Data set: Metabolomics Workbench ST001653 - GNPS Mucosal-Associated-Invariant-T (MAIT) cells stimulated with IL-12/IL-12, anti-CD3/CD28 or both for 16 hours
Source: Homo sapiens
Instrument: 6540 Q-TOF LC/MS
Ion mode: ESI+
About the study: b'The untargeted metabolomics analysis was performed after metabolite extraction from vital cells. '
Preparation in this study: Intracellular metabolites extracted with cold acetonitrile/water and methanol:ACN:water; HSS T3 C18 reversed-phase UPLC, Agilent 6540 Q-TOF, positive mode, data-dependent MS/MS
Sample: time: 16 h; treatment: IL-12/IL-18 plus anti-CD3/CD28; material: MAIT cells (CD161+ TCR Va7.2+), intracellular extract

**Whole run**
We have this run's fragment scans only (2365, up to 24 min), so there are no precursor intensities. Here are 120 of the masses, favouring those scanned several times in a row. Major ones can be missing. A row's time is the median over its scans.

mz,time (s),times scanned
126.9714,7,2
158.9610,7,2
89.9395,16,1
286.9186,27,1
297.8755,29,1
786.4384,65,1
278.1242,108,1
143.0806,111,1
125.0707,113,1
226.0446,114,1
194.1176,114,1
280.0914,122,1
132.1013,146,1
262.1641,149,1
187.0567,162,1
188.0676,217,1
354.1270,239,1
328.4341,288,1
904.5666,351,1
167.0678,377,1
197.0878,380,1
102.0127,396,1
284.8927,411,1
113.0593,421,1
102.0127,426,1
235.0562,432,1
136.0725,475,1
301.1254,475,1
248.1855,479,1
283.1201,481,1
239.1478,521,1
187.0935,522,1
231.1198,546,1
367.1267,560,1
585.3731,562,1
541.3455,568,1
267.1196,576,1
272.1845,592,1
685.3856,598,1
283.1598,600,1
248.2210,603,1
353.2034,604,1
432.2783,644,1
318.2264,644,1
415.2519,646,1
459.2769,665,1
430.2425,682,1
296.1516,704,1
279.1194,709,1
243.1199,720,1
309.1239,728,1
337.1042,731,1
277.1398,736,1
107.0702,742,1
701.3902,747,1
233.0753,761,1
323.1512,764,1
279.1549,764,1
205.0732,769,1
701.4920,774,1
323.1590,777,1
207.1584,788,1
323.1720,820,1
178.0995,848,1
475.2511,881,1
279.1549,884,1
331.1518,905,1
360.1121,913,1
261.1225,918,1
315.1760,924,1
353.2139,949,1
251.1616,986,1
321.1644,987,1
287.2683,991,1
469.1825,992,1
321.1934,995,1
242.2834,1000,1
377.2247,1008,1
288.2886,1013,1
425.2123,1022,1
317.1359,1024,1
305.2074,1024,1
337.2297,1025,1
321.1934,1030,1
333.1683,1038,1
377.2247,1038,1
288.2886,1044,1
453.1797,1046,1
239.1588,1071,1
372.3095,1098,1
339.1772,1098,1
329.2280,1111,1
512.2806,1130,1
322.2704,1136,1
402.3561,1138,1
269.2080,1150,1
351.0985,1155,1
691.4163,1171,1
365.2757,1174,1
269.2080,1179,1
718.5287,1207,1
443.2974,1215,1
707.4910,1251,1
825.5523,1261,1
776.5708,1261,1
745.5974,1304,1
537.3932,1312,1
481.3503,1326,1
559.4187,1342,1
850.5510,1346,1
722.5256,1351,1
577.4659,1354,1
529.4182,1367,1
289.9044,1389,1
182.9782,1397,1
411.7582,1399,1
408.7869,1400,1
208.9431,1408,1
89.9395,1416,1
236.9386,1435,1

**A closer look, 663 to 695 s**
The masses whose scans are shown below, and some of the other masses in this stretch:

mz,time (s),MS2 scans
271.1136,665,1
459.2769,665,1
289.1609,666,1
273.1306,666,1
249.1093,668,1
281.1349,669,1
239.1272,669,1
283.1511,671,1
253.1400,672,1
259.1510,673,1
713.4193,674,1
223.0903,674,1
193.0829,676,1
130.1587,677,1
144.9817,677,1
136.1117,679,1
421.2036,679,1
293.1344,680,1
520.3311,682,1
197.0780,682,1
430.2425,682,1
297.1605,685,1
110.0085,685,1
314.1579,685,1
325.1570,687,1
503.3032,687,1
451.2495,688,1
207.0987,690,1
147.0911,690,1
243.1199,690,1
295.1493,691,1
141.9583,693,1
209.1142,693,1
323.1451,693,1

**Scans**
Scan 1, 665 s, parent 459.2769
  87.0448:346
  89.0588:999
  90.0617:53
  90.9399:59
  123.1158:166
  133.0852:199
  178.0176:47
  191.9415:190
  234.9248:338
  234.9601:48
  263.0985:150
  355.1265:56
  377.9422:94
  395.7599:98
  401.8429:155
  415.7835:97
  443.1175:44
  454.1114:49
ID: Likely decaethylene glycol, OCCOCCOCCOCCOCCOCCOCCOCCOCCOCCO (C20H42O11, [M+H]+). This scan alone may not settle the call. (p = 0.74).
Peak formulas, by exact mass: 87.0448 = C4H7O2+; 89.0588 = C4H9O2+ (piece *CCOCCO); 123.1158 = C9H15+; 133.0852 = C6H13O3+ (piece *CCOCCOCCO)
Structure candidates for C20H42O11 [M+H]+, most likely first: 0.74 decaethylene glycol, OCCOCCOCCOCCOCCOCCOCCOCCOCCOCCO; 0.26 other

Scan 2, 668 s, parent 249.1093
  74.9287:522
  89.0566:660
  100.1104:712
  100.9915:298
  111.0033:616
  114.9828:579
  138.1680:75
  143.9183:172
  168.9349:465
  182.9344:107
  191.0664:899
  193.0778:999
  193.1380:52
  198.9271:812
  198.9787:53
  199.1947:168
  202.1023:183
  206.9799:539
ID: Tentative composition C12H18NaO4+. This scan alone may not settle the call. Some main peaks are unassigned, so the spectrum may be mixed.

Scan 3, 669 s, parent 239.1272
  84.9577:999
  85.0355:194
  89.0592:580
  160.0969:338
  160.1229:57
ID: No confident formula. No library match.

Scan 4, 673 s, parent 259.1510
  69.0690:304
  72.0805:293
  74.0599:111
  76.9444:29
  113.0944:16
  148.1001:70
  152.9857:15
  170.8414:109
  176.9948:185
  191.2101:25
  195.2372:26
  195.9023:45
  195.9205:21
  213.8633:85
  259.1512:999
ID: No confident formula. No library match.

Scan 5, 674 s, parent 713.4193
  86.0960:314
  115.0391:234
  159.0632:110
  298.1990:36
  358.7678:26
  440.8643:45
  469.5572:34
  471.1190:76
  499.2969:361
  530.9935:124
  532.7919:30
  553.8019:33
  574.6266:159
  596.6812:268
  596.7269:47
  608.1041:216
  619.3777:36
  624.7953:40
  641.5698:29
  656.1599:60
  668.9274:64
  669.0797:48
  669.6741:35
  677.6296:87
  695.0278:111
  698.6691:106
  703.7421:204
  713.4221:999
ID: No confident formula. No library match.

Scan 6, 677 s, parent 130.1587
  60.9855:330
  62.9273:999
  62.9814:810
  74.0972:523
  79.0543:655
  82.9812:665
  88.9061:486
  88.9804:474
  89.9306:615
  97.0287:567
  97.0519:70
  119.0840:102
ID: Tentative composition C8H20N+. Some main peaks are unassigned, so the spectrum may be mixed.

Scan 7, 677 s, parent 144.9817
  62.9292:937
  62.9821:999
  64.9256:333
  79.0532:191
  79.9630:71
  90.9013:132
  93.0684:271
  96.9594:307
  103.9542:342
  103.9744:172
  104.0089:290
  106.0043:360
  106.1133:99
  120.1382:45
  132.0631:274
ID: Reads as inorganic or metal-containing ion. (p = 0.80)

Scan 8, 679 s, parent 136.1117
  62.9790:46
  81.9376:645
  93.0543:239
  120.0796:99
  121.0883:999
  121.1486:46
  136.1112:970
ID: The ion is C9H14N+. (p = 1.00).
Peak formulas, by exact mass: 121.0883 = C8H11N+•; 136.1112 = C9H14N+ (precursor)

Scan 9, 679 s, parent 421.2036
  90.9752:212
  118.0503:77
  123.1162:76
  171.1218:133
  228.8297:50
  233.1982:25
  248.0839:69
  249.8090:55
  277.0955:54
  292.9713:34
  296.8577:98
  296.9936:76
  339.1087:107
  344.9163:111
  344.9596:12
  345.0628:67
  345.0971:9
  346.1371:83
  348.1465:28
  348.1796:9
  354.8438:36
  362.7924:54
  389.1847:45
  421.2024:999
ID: Tentative composition C17H34NaO10+. Another ion of the same compound would help confirm this.

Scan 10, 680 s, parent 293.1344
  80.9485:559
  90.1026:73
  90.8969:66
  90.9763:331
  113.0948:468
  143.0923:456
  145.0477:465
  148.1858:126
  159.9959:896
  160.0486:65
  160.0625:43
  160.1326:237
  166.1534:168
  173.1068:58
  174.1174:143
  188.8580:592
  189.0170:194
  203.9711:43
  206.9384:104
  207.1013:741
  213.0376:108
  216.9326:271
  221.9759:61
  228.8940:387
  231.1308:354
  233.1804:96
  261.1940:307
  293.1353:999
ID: No confident formula. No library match.

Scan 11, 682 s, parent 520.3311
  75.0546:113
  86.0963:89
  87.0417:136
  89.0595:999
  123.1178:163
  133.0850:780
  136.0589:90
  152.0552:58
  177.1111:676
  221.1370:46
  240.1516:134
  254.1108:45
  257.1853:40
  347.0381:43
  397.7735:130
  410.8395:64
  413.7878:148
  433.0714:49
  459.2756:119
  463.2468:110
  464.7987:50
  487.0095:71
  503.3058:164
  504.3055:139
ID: Likely undecaethylene glycol, OCCOCCOCCOCCOCCOCCOCCOCCOCCOCCOCCO (C22H46O12, [M+NH4]+). (p = 0.89). Class: Organooxygen compounds. This scan alone may not settle the call.
Peak formulas, by exact mass: 89.0595 = C4H9O2+ (piece *CCOCCO); 133.0850 = C6H13O3+ (piece *CCOCCOCCO); 152.0552 = C4H10NO5+; 177.1111 = C8H17O4+ (piece *CCOCCOCCOCCO); 221.1370 = C10H21O5+ (piece *CCOCCOCCOCCOCCO); 240.1516 = C17H20O+•; 503.3058 = C22H47O12+
Structure candidates for C22H46O12 [M+NH4]+, most likely first: 0.89 undecaethylene glycol, OCCOCCOCCOCCOCCOCCOCCOCCOCCOCCOCCO; 0.11 other

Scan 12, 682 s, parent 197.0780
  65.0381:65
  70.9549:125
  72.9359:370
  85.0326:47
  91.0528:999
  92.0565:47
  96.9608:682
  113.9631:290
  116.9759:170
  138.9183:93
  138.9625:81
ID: Tentative composition C8H14NaO4+. This scan alone may not settle the call. Some main peaks are unassigned, so the spectrum may be mixed.

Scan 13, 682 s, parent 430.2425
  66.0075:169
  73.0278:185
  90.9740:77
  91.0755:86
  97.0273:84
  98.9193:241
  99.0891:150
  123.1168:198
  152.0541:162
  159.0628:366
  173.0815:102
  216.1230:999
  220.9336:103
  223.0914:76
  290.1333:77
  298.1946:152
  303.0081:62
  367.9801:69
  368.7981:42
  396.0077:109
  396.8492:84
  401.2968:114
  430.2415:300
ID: The ion is C21H36NO8+. This scan alone may not settle the call.

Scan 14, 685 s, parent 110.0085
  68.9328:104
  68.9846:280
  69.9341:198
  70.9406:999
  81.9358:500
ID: Reads as inorganic or metal-containing ion. (p = 0.80)

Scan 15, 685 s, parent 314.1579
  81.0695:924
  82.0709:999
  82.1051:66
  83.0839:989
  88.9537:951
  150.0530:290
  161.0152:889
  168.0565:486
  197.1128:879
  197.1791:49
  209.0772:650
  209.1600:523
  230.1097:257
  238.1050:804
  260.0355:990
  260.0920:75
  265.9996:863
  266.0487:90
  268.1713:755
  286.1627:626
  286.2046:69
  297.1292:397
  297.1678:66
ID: Neutral losses: CO to 286.1627. No confident formula. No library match.

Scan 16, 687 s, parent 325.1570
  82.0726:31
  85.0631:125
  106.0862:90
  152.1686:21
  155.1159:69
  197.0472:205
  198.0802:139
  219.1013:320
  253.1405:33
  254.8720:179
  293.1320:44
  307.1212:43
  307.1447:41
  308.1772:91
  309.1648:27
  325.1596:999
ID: Neutral losses: CH4O to 293.1320. No confident formula. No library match.

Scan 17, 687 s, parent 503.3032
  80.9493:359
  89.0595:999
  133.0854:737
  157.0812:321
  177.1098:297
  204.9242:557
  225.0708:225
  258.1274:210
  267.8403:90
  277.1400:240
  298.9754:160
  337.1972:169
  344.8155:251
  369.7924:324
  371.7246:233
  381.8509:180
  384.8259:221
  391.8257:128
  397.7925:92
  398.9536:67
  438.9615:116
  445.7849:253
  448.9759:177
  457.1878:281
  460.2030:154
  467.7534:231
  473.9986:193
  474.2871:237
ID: The ion is C22H47O12+. This scan alone may not settle the call. Some main peaks are unassigned, so the spectrum may be mixed.

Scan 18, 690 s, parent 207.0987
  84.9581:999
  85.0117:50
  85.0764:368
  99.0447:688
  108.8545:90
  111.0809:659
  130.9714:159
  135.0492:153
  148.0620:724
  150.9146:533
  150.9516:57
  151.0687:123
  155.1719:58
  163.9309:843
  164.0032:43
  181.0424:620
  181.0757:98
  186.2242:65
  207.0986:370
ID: No confident formula. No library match.

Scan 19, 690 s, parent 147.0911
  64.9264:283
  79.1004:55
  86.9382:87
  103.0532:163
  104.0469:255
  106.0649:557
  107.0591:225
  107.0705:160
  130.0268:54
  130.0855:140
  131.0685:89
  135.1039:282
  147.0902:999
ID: Tentative composition C9H11N2+. This scan alone may not settle the call.

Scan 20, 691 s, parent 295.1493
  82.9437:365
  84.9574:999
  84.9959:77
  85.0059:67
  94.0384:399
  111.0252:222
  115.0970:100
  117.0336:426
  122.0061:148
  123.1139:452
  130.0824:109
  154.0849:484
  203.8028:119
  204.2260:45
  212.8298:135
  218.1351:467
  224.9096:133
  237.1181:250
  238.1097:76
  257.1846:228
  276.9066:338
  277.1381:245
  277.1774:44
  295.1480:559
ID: Neutral losses: H2O to 277.1381. No confident formula. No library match.

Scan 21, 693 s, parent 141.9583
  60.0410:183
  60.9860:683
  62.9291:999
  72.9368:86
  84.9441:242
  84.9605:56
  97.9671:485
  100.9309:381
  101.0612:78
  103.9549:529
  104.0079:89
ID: Reads as inorganic or metal-containing ion. (p = 0.80)

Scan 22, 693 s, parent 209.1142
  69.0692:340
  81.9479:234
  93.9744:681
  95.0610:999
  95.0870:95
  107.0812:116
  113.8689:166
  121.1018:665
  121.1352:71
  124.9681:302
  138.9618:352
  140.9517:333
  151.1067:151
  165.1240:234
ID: Tentative composition C10H18NaO3+. This scan alone may not settle the call. Some main peaks are unassigned, so the spectrum may be mixed.

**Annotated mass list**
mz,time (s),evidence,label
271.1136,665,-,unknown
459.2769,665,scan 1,"likely decaethylene glycol, C20H42O11 [M+H]+, usually a lab contaminant"
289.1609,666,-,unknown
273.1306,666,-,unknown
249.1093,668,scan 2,tentatively C12H18NaO4+ (the spectrum may be mixed)
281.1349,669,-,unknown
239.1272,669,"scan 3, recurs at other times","unknown (perhaps background, or a peak's tail)"
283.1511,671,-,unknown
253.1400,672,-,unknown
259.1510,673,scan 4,unknown
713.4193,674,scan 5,unknown
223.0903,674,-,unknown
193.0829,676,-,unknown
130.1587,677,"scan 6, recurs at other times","tentatively C8H20N+ (the spectrum may be mixed) (perhaps background, or a peak's tail)"
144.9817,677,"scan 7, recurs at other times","probably an inorganic or metal-containing ion (perhaps background, or a peak's tail)"
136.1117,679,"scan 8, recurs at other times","C9H14N+ (perhaps background, or a peak's tail)"
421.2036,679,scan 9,tentatively C17H34NaO10+
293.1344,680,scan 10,unknown
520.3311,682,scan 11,"likely undecaethylene glycol, C22H46O12 [M+NH4]+, usually a lab contaminant"
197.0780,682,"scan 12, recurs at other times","tentatively C8H14NaO4+ (the spectrum may be mixed) (perhaps background, or a peak's tail)"
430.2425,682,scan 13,probably C21H36NO8+
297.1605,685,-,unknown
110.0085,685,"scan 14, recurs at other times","probably an inorganic or metal-containing ion (perhaps background, or a peak's tail)"
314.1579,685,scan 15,unknown
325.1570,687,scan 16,unknown
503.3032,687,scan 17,"probably C22H47O12+ (the spectrum may be mixed), in a PEG-type series, so probably a contaminant"
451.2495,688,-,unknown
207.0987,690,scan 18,unknown
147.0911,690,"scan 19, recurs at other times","tentatively C9H11N2+ (perhaps background, or a peak's tail)"
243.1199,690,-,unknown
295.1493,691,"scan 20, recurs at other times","unknown (perhaps background, or a peak's tail)"
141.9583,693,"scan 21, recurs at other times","probably an inorganic or metal-containing ion (perhaps background, or a peak's tail)"
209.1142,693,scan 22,tentatively C10H18NaO3+ (the spectrum may be mixed)
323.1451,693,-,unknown